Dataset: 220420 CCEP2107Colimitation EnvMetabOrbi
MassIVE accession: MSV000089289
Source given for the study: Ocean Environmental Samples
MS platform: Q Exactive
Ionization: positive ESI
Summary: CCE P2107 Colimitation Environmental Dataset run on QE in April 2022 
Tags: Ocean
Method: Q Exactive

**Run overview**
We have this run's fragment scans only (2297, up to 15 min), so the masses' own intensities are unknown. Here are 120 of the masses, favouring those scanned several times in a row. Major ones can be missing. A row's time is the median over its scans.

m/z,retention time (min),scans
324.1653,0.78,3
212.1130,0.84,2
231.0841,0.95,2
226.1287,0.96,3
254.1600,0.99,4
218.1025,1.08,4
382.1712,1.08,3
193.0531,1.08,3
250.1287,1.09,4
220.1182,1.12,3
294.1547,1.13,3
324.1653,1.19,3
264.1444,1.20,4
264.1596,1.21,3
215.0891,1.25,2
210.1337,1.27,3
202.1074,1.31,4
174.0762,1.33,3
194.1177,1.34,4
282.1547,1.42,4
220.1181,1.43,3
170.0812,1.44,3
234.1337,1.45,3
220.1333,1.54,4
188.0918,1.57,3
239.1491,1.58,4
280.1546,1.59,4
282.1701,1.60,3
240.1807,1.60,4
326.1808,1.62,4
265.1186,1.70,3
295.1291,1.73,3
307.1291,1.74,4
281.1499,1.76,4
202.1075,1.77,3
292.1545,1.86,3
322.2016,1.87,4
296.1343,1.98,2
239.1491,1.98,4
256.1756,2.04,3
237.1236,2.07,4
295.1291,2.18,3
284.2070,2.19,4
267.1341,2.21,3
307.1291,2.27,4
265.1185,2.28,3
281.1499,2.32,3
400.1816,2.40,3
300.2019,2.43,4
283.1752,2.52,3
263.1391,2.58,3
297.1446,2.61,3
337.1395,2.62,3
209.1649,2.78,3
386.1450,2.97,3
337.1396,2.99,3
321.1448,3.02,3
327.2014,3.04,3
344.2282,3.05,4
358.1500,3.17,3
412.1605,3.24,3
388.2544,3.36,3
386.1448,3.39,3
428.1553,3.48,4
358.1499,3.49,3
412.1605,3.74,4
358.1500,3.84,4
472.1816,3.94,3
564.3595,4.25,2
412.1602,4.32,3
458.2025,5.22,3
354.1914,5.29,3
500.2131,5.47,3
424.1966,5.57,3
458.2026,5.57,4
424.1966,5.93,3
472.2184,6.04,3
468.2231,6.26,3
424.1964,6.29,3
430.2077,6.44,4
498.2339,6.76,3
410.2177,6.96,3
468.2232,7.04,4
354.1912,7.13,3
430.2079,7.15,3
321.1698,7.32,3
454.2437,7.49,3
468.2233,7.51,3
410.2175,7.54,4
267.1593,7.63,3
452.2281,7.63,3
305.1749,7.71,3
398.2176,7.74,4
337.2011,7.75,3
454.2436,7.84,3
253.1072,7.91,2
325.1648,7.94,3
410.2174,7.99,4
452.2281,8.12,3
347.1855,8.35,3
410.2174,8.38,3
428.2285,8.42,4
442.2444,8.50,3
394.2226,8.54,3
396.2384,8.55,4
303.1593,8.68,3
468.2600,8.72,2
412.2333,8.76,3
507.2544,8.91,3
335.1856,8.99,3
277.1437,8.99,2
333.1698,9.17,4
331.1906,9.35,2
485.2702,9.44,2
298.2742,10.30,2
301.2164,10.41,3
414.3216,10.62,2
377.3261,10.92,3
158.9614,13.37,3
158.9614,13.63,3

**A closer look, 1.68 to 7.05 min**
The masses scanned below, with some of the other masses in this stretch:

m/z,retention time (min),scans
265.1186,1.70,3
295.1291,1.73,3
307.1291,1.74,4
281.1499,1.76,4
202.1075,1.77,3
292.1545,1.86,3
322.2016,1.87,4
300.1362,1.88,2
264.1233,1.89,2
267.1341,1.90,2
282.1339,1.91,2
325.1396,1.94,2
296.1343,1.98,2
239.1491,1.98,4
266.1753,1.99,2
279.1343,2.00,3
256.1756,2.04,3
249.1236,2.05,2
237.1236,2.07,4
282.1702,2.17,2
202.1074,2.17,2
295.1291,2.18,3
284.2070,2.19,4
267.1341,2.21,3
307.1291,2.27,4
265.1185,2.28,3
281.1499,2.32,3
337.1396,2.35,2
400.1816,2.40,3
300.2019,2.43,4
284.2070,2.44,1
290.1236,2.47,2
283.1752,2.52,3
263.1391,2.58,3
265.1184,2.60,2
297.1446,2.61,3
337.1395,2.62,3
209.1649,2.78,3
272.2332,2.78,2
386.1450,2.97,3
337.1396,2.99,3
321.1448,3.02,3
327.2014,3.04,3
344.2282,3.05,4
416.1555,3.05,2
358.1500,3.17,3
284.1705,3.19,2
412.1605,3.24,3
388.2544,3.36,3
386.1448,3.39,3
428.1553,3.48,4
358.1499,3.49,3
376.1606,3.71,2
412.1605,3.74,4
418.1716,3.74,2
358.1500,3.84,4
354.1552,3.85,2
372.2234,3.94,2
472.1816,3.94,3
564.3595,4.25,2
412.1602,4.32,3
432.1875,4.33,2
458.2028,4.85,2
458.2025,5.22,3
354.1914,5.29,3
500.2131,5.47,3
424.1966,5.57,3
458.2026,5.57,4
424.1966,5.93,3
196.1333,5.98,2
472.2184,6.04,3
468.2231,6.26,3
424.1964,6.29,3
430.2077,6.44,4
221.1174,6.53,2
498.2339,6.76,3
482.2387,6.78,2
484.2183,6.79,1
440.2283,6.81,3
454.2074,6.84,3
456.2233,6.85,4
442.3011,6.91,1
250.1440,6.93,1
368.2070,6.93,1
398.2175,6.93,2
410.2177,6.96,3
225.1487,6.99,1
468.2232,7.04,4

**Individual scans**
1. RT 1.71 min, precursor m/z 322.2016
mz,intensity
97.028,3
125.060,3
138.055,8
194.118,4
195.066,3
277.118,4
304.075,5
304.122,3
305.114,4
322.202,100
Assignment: Tentative composition C18H28NO4+. A better scan would help confirm this. (p = 0.90).
Assigned peaks:
  322.202: C18H28NO4+ (precursor)
  195.066: C10H11O4+
  194.118: C11H16NO2+
  138.055: C7H8NO2+
  125.060: C7H9O2+
  97.028: C5H5O2+

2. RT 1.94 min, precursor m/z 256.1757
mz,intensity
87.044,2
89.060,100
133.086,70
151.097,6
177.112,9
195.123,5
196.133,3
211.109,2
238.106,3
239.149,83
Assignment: pentaethylene glycol, OCCOCCOCCOCCOCCO; C10H22O6, [M+NH4]+. No standard was run. (p = 0.91).
Assigned peaks:
  239.149: C10H23O6+ (loss of NH3)
  195.123: C8H19O5+ (piece *OCCOCCOCCOCCO)
  177.112: C8H17O4+ (piece *CCOCCOCCOCCO)
  151.097: C6H15O4+ (piece *OCCOCCOCCO)
  133.086: C6H13O3+ (piece *CCOCCOCCO)
  89.060: C4H9O2+ (piece *CCOCCO)
Candidates for C10H22O6 [M+NH4]+, with the chance of each:
  pentaethylene glycol, OCCOCCOCCOCCOCCO (0.91)
  not listed (0.09)

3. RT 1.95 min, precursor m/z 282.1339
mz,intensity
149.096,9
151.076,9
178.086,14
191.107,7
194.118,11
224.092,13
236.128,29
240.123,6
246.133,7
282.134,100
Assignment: C14H20NO5+; most likely C14H19NO5 as [M+H]+. No structure assigned. (p = 0.93). Likely class: Carboxylic acids and derivatives.
Assigned peaks:
  282.134: C14H20NO5+ (precursor)
  240.123: C12H18NO4+ (loss of C2H2O)
  236.128: C13H18NO3+ (loss of CH2O2)
  224.092: C11H14NO4+ (loss of C3H6O)
  194.118: C11H16NO2+ (loss of C3H4O3)
  191.107: C12H15O2+ (loss of C2H5NO3)
  178.086: C10H12NO2+
  151.076: C9H11O2+
  149.096: C10H13O+
Candidates for C14H19NO5 [M+H]+, with the chance of each:
  CC(=O)C=CC=C(C)C1CNC(C(=O)O)C1CC(=O)O (in silico) (0.22)
  not listed (0.78)

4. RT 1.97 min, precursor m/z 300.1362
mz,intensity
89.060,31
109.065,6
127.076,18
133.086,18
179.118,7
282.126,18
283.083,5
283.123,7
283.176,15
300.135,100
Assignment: C14H23NO4P+ fits the precursor's mass; [M+H]+ of C14H22NO4P. Structure not assigned.
Assigned peaks:
  300.135: C14H23NO4P+ (precursor)
  282.126: C14H21NO3P+ (loss of H2O)
  109.065: C7H9O+

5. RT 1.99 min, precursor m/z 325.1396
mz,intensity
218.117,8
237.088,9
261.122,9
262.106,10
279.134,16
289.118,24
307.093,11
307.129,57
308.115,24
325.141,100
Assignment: Composition C15H21N2O6+; not identified further. (p = 0.99).
Assigned peaks:
  325.141: C15H21N2O6+ (precursor)
  307.129: C15H19N2O5+ (loss of H2O)
  289.118: C15H17N2O4+ (loss of 2 H2O)
  279.134: C14H19N2O4+ (loss of CH2O2)
  237.088: C11H13N2O4+ (loss of C4H8O2)
  218.117: C13H16NO2+

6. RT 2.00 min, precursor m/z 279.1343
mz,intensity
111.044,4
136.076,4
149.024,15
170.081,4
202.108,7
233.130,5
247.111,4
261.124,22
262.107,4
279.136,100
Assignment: Composition C14H19N2O4+; not identified further. (p = 0.94).
Assigned peaks:
  279.136: C14H19N2O4+ (precursor)
  262.107: C14H16NO4+ (loss of NH3)
  261.124: C14H17N2O3+ (loss of H2O)
  202.108: C9H16NO4+ (loss of C5H3N)
  170.081: C8H12NO3+
  149.024: C8H5O3+
  136.076: C8H10NO+
  111.044: C6H7O2+

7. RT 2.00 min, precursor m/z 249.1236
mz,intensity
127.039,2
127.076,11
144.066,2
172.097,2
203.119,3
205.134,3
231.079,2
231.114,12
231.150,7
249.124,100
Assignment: Composition C13H17N2O3+; not identified further. (p = 0.99).
Assigned peaks:
  249.124: C13H17N2O3+ (precursor)
  231.114: C13H15N2O2+ (loss of H2O)
  205.134: C12H17N2O+ (loss of CO2)
  203.119: C12H15N2O+ (loss of CH2O2)
  172.097: C8H14NO3+ (loss of C5H3N)
  144.066: C6H10NO3+
  127.076: C7H11O2+
  127.039: C6H7O3+

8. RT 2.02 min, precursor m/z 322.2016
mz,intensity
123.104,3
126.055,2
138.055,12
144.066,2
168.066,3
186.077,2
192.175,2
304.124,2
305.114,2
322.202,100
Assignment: Composition C18H28NO4+; not identified further. (p = 0.99).
Assigned peaks:
  322.202: C18H28NO4+ (precursor)
  192.175: C13H22N+
  186.077: C8H12NO4+
  168.066: C8H10NO3+
  144.066: C6H10NO3+
  138.055: C7H8NO2+
  126.055: C6H8NO2+

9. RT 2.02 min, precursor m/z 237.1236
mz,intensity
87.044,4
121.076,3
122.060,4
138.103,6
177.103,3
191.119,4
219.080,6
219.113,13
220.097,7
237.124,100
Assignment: Composition C12H17N2O3+; not identified further. (p = 0.99).
Assigned peaks:
  237.124: C12H17N2O3+ (precursor)
  220.097: C12H14NO3+ (loss of NH3)
  219.113: C12H15N2O2+ (loss of H2O)
  177.103: C10H13N2O+ (loss of C2H4O2)
  122.060: C7H8NO+
  121.076: C7H9N2+
  87.044: C4H7O2+

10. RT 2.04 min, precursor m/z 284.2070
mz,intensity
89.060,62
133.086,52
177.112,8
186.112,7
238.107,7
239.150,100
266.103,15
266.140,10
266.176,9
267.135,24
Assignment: C12H30NO6+; most likely C12H26O6 as [M+NH4]+. No structure assigned. (p = 0.90).
Assigned peaks:
  239.150: C10H23O6+ (loss of C2H7N)
  186.112: C9H16NO3+
  133.086: C6H13O3+
  89.060: C4H9O2+
Candidates for C12H26O6 [M+NH4]+, with the chance of each:
  3,6,9,12,15-Pentaoxaheptadecan-1-ol, CCOCCOCCOCCOCCOCCO (0.41)
  not listed (0.59)

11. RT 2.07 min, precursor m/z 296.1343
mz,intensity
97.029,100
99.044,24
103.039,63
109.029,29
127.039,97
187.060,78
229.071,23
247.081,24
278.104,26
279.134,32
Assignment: C11H22NO8+; most likely C11H18O8 as [M+NH4]+. No structure assigned. (p = 0.95).
Assigned peaks:
  247.081: C10H15O7+
  229.071: C10H13O6+
  187.060: C8H11O5+
  127.039: C6H7O3+
  109.029: C6H5O2+
  103.039: C4H7O3+
  99.044: C5H7O2+
  97.029: C5H5O2+

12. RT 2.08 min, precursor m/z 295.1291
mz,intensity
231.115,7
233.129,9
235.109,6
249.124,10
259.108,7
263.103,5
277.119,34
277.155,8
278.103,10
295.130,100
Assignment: Composition C14H19N2O5+; not identified further. (p = 1.00).
Assigned peaks:
  295.130: C14H19N2O5+ (precursor)
  278.103: C14H16NO5+ (loss of NH3)
  277.119: C14H17N2O4+ (loss of H2O)
  263.103: C13H15N2O4+ (loss of CH4O)
  259.108: C14H15N2O3+ (loss of 2 H2O)
  249.124: C13H17N2O3+ (loss of CH2O2)
  235.109: C12H15N2O3+ (loss of C2H4O2)
  233.129: C13H17N2O2+ (loss of CH2O3)

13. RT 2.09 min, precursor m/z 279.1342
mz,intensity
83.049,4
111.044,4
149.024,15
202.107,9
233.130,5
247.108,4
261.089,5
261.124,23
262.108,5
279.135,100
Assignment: Composition C14H19N2O4+; not identified further. (p = 0.91).
Assigned peaks:
  279.135: C14H19N2O4+ (precursor)
  262.108: C14H16NO4+ (loss of NH3)
  261.124: C14H17N2O3+ (loss of H2O)
  247.108: C13H15N2O3+ (loss of CH4O)
  202.107: C9H16NO4+ (loss of C5H3N)
  149.024: C8H5O3+
  111.044: C6H7O2+
  83.049: C5H7O+

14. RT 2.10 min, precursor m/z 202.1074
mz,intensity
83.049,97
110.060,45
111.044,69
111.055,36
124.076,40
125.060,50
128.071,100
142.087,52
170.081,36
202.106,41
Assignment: Composition C9H16NO4+; not identified further. (p = 1.00).
Assigned peaks:
  202.106: C9H16NO4+ (precursor)
  170.081: C8H12NO3+ (loss of CH4O)
  142.087: C7H12NO2+ (loss of C2H4O2)
  128.071: C6H10NO2+ (loss of C3H6O2)
  125.060: C7H9O2+ (loss of C2H7NO2)
  124.076: C7H10NO+ (loss of C2H6O3)
  111.044: C6H7O2+ (loss of C3H9NO2)
  110.060: C6H8NO+ (loss of C3H8O3)
  83.049: C5H7O+

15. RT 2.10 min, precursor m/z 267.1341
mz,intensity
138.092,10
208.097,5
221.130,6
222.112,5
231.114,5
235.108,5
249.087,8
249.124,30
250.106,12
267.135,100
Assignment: Composition C13H19N2O4+; not identified further. (p = 0.95).
Assigned peaks:
  267.135: C13H19N2O4+ (precursor)
  249.124: C13H17N2O3+ (loss of H2O)
  235.108: C12H15N2O3+ (loss of CH4O)
  231.114: C13H15N2O2+ (loss of 2 H2O)
  222.112: C12H16NO3+ (loss of CH3NO)
  208.097: C11H14NO3+ (loss of C2H5NO)
  138.092: C8H12NO+

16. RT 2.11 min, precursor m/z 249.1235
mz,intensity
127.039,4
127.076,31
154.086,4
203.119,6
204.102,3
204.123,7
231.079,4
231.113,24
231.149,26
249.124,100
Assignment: Composition C13H17N2O3+; not identified further. (p = 0.99).
Assigned peaks:
  249.124: C13H17N2O3+ (precursor)
  231.113: C13H15N2O2+ (loss of H2O)
  204.102: C12H14NO2+ (loss of CH3NO)
  203.119: C12H15N2O+ (loss of CH2O2)
  154.086: C8H12NO2+ (loss of C5H5NO)
  127.076: C7H11O2+
  127.039: C6H7O3+

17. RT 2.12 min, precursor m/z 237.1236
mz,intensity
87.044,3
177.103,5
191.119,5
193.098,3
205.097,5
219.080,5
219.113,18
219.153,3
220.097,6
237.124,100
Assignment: Composition C12H17N2O3+; not identified further. (p = 0.99).
Assigned peaks:
  237.124: C12H17N2O3+ (precursor)
  220.097: C12H14NO3+ (loss of NH3)
  219.113: C12H15N2O2+ (loss of H2O)
  205.097: C11H13N2O2+ (loss of CH4O)
  193.098: C10H13N2O2+ (loss of C2H4O)
  191.119: C11H15N2O+ (loss of CH2O2)
  177.103: C10H13N2O+ (loss of C2H4O2)
  87.044: C4H7O2+

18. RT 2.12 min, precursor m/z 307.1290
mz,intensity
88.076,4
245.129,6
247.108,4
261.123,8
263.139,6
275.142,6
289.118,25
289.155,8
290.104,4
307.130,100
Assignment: Composition C15H19N2O5+; not identified further. (p = 1.00).
Assigned peaks:
  307.130: C15H19N2O5+ (precursor)
  289.118: C15H17N2O4+ (loss of H2O)
  263.139: C14H19N2O3+ (loss of CO2)
  261.123: C14H17N2O3+ (loss of CH2O2)
  247.108: C13H15N2O3+ (loss of C2H4O2)
  245.129: C14H17N2O2+ (loss of CH2O3)
  88.076: C4H10NO+

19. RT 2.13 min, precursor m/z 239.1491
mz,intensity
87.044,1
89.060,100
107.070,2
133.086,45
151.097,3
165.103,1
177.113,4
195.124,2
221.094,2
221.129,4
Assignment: Appears at about the same time as scan 2, and together they fit one molecule, C10H22O6, as [M+NH4]+ there and [M+H]+ here. Likely pentaethylene glycol, OCCOCCOCCOCCOCCO (C10H22O6, [M+H]+). (p = 0.90). Likely class: Organooxygen compounds.
Assigned peaks:
  177.113: C8H17O4+ (piece *CCOCCOCCOCCO)
  133.086: C6H13O3+ (piece *CCOCCOCCO)
  89.060: C4H9O2+ (piece *CCOCCO)
Candidates for C10H22O6 [M+H]+, with the chance of each:
  pentaethylene glycol, OCCOCCOCCOCCOCCO (0.90)
  not listed (0.10)

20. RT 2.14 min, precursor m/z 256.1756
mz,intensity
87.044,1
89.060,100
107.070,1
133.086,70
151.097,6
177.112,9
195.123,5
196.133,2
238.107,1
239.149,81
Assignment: pentaethylene glycol, OCCOCCOCCOCCOCCO; C10H22O6, [M+NH4]+. No standard was run. (p = 0.91). Likely class: Organooxygen compounds.
Assigned peaks:
  239.149: C10H23O6+ (loss of NH3)
  195.123: C8H19O5+ (piece *OCCOCCOCCOCCO)
  177.112: C8H17O4+ (piece *CCOCCOCCOCCO)
  151.097: C6H15O4+ (piece *OCCOCCOCCO)
  133.086: C6H13O3+ (piece *CCOCCOCCO)
  89.060: C4H9O2+ (piece *CCOCCO)
Candidates for C10H22O6 [M+NH4]+, with the chance of each:
  pentaethylene glycol, OCCOCCOCCOCCOCCO (0.91)
  not listed (0.09)

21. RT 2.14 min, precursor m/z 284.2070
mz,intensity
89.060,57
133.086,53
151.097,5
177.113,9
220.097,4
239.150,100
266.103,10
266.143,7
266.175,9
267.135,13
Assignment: C12H30NO6+; most likely C12H26O6 as [M+NH4]+. No structure assigned. (p = 0.91). Likely class: Organooxygen compounds.
Assigned peaks:
  239.150: C10H23O6+ (loss of C2H7N)
  151.097: C6H15O4+
  133.086: C6H13O3+
  89.060: C4H9O2+
Candidates for C12H26O6 [M+NH4]+, with the chance of each:
  3,6,9,12,15-Pentaoxaheptadecan-1-ol, CCOCCOCCOCCOCCOCCO (0.41)
  not listed (0.59)

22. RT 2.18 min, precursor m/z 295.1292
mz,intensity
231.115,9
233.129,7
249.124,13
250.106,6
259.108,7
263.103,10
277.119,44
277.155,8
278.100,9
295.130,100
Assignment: Composition C14H19N2O5+; not identified further. (p = 1.00).
Assigned peaks:
  295.130: C14H19N2O5+ (precursor)
  277.119: C14H17N2O4+ (loss of H2O)
  263.103: C13H15N2O4+ (loss of CH4O)
  259.108: C14H15N2O3+ (loss of 2 H2O)
  249.124: C13H17N2O3+ (loss of CH2O2)
  233.129: C13H17N2O2+ (loss of CH2O3)

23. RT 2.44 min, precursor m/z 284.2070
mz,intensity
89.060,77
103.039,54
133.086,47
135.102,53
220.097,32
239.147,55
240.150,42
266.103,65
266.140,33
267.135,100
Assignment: Composition C12H30NO6+; not identified further. A better scan would help confirm this.

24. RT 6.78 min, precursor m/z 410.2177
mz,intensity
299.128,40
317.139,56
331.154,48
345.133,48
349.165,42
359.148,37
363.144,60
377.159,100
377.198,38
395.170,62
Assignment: C21H32NO7+; most likely C21H28O7 as [M+NH4]+. No structure assigned. A better scan would help confirm this. (p = 0.92).
Assigned peaks:
  349.165: C19H25O6+ (loss of C2H7NO)
  331.154: C19H23O5+
  317.139: C18H21O5+
  299.128: C18H19O4+

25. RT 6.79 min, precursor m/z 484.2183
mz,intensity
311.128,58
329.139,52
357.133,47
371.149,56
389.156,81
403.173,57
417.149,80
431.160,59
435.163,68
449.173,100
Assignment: Composition C23H34NO10+; not identified further. (p = 1.00).
Assigned peaks:
  371.149: C21H23O6+
  357.133: C20H21O6+

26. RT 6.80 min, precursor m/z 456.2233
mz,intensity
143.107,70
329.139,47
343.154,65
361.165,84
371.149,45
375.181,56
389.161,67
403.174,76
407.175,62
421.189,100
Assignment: C22H34NO9+; most likely C22H30O9 as [M+NH4]+. No structure assigned. (p = 0.97).
Assigned peaks:
  389.161: C21H25O7+
  375.181: C21H27O6+
  371.149: C21H23O6+
  361.165: C20H25O6+
  343.154: C20H23O5+
  329.139: C19H21O5+
  143.107: C8H15O2+

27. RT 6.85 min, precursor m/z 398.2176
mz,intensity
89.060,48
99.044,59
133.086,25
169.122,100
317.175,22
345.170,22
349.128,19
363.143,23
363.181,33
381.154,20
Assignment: C20H32NO7+; most likely C20H28O7 as [M+NH4]+. No structure assigned. (p = 0.86).
Assigned peaks:
  363.181: C20H27O6+ (loss of H2O + NH3)
  345.170: C20H25O5+ (loss of 2 H2O + NH3)
  317.175: C19H25O4+
  169.122: C10H17O2+
  133.086: C6H13O3+
  99.044: C5H7O2+
  89.060: C4H9O2+

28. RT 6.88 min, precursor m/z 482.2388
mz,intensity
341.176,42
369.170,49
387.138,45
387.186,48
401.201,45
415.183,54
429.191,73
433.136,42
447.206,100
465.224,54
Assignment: Composition C24H36NO9+; not identified further. A better scan would help confirm this. (p = 0.97).
Assigned peaks:
  429.191: C24H29O7+ (loss of 2 H2O + NH3)
  415.183: C19H29NO9+•
  369.170: C22H25O5+
  341.176: C21H25O4+

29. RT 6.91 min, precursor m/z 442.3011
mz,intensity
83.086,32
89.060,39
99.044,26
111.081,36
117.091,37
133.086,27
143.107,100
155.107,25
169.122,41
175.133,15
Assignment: C20H44NO9+; most likely C20H40O9 as [M+NH4]+. No structure assigned. (p = 0.91).
Assigned peaks:
  175.133: C9H19O3+
  169.122: C10H17O2+
  155.107: C9H15O2+
  143.107: C8H15O2+
  133.086: C6H13O3+
  117.091: C6H13O2+
  111.081: C7H11O+
  99.044: C5H7O2+
  89.060: C4H9O2+
  83.086: C6H11+

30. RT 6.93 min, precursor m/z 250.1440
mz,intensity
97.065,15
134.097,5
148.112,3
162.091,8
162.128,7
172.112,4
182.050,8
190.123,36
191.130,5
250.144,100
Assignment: Composition C14H20NO3+; not identified further. (p = 1.00).
Assigned peaks:
  250.144: C14H20NO3+ (precursor)
  191.130: C12H17NO+•
  190.123: C12H16NO+ (loss of C2H4O2)
  172.112: C12H14N+ (loss of C2H6O3)
  162.128: C11H16N+ (loss of C3H4O3)
  162.091: C10H12NO+ (loss of C4H8O2)
  148.112: C10H14N+
  134.097: C9H12N+
  97.065: C6H9O+

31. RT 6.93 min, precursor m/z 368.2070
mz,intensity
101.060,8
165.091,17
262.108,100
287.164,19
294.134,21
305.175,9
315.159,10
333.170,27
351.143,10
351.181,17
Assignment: Composition C19H30NO6+; not identified further.

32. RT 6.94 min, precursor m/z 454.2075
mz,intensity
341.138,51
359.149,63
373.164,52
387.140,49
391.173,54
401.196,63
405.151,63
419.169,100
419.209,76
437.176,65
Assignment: Composition C22H32NO9+; not identified further. (p = 1.00).
Assigned peaks:
  373.164: C21H25O6+
  359.149: C20H23O6+
  341.138: C20H21O5+

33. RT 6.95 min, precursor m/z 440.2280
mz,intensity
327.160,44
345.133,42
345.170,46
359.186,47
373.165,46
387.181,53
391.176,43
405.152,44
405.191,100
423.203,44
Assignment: C22H34NO8+; most likely C22H30O8 as [M+NH4]+. No structure assigned. (p = 0.95).
Assigned peaks:
  423.203: C22H31O8+ (loss of NH3)
  405.191: C22H29O7+ (loss of H2O + NH3)
  391.176: C21H27O7+
  387.181: C22H27O6+ (loss of 2 H2O + NH3)
  373.165: C21H25O6+
  359.186: C21H27O5+
  345.170: C20H25O5+
  345.133: C19H21O6+
  327.160: C20H23O4+

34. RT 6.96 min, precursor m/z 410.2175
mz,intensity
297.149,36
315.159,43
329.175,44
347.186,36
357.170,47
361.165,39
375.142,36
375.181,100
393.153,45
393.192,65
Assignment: C21H32NO7+; most likely C21H28O7 as [M+NH4]+. No structure assigned. (p = 0.96).
Assigned peaks:
  393.192: C21H29O7+ (loss of NH3)
  375.181: C21H27O6+ (loss of H2O + NH3)
  361.165: C20H25O6+
  357.170: C21H25O5+ (loss of 2 H2O + NH3)
  347.186: C20H27O5+ (loss of CH5NO2)
  329.175: C20H25O4+
  315.159: C19H23O4+
  297.149: C19H21O3+

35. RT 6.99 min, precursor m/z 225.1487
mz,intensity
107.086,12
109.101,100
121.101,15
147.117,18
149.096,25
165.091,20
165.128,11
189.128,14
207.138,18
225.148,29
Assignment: C13H21O3+; most likely C13H20O3 as [M+H]+. No structure assigned. (p = 0.90).
Assigned peaks:
  225.148: C13H21O3+ (precursor)
  207.138: C13H19O2+ (loss of H2O)
  189.128: C13H17O+ (loss of 2 H2O)
  165.128: C11H17O+ (loss of C2H4O2)
  165.091: C10H13O2+ (loss of C3H8O)
  149.096: C10H13O+ (loss of C3H8O2)
  147.117: C11H15+ (loss of C2H6O3)
  121.101: C9H13+
  109.101: C8H13+
  107.086: C8H11+

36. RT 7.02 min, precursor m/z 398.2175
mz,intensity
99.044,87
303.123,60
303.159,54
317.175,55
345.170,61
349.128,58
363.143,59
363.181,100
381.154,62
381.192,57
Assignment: C20H32NO7+; most likely C20H28O7 as [M+NH4]+. No structure assigned. (p = 0.96).
Assigned peaks:
  381.192: C20H29O7+ (loss of NH3)
  363.181: C20H27O6+ (loss of H2O + NH3)
  345.170: C20H25O5+ (loss of 2 H2O + NH3)
  317.175: C19H25O4+
  303.159: C18H23O4+
  303.123: C17H19O5+
  99.044: C5H7O2+

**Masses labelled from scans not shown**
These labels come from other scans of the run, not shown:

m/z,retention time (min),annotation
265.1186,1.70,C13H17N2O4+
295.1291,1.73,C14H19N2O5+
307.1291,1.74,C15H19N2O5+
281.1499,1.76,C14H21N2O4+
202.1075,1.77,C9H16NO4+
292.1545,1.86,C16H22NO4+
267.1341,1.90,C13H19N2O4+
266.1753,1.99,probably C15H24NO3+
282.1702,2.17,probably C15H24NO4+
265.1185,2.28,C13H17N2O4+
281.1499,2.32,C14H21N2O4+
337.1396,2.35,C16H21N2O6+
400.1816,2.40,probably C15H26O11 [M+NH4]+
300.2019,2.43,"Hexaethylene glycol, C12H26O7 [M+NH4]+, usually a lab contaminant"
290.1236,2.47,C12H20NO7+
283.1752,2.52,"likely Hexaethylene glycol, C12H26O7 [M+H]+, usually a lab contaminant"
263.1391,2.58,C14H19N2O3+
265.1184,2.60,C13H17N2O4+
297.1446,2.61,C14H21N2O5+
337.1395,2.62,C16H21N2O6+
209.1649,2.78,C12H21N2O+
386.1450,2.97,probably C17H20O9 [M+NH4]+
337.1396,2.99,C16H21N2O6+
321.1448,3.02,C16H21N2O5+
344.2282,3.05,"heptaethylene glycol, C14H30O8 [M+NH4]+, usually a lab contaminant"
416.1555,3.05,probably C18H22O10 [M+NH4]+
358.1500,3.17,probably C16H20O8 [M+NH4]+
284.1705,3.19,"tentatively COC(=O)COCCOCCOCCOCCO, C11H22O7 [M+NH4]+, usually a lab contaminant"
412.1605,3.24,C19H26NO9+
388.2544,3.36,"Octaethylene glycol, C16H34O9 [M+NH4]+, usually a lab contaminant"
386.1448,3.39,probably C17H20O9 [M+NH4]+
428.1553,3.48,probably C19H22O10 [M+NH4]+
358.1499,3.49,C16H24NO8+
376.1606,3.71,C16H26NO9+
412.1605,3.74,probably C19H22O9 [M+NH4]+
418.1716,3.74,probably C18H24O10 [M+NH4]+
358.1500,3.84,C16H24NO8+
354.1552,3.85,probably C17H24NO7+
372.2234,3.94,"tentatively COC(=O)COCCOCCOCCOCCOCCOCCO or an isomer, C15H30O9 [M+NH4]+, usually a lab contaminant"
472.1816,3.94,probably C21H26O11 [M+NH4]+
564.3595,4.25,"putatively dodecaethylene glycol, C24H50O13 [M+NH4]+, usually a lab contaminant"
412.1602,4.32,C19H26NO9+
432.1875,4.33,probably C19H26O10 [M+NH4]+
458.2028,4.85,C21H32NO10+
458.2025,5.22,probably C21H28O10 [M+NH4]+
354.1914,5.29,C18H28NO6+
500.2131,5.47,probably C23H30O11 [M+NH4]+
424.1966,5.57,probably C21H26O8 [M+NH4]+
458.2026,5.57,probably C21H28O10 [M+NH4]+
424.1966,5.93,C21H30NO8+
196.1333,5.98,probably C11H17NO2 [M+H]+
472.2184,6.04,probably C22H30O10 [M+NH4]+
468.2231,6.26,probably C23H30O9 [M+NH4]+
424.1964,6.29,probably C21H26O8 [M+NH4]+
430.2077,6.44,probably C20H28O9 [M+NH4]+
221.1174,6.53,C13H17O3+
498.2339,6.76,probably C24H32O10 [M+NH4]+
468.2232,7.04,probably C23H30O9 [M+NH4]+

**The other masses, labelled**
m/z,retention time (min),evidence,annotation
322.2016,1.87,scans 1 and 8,tentatively C18H28NO4+
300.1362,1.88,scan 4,probably C14H22NO4P [M+H]+
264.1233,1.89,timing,probably [M+H-H2O]+ of the molecule that gives 282.1339 (C14H19NO5)
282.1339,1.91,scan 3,probably C14H19NO5 [M+H]+
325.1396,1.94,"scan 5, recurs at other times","C15H21N2O6+ (perhaps background, or a peak's tail)"
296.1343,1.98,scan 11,probably C11H18O8 [M+NH4]+
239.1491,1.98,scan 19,"likely pentaethylene glycol, C10H22O6 [M+H]+, usually a lab contaminant"
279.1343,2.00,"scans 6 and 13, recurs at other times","C14H19N2O4+ (perhaps background, or a peak's tail)"
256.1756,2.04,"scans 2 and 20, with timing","probably [M+NH4]+ of the molecule that gives 239.1491 (likely pentaethylene glycol), usually a lab contaminant"
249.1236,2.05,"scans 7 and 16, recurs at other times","C13H17N2O3+ (perhaps background, or a peak's tail)"
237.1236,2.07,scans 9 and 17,C12H17N2O3+
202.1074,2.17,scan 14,C9H16NO4+
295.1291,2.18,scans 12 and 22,C14H19N2O5+
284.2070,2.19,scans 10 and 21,probably C12H26O6 [M+NH4]+
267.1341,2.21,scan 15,C13H19N2O4+
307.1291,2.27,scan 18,C15H19N2O5+
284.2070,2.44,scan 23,probably C12H30NO6+
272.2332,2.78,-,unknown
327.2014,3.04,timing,"probably [M+H]+ of the molecule that gives 344.2282 (heptaethylene glycol), usually a lab contaminant"
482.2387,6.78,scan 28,probably C24H36NO9+
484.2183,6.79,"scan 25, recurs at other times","C23H34NO10+ (perhaps background, or a peak's tail)"
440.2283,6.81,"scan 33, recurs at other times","probably C22H30O8 [M+NH4]+ (perhaps background, or a peak's tail)"
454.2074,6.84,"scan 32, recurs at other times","C22H32NO9+ (perhaps background, or a peak's tail)"
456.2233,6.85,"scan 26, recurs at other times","probably C22H30O9 [M+NH4]+ (perhaps background, or a peak's tail)"
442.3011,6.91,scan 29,probably C20H40O9 [M+NH4]+
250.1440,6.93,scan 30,C14H20NO3+
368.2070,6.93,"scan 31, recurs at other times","probably C19H30NO6+ (perhaps background, or a peak's tail)"
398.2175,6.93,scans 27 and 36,probably C20H28O7 [M+NH4]+
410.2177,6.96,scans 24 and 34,probably C21H28O7 [M+NH4]+
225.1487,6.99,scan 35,probably C13H20O3 [M+H]+

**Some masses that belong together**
- At 1.91 min, 2 masses probably come from one molecule, C14H19NO5: 282.1339 [M+H]+ and 264.1233 [M+H-H2O]+.
- At 1.98 min, 2 masses probably come from one molecule, likely pentaethylene glycol (C10H22O6), usually a lab contaminant: 239.1491 [M+H]+ and 256.1756 [M+NH4]+.
- At 3.05 min, 2 masses probably come from one molecule, heptaethylene glycol (C14H30O8), usually a lab contaminant: 344.2282 [M+NH4]+ and 327.2014 [M+H]+.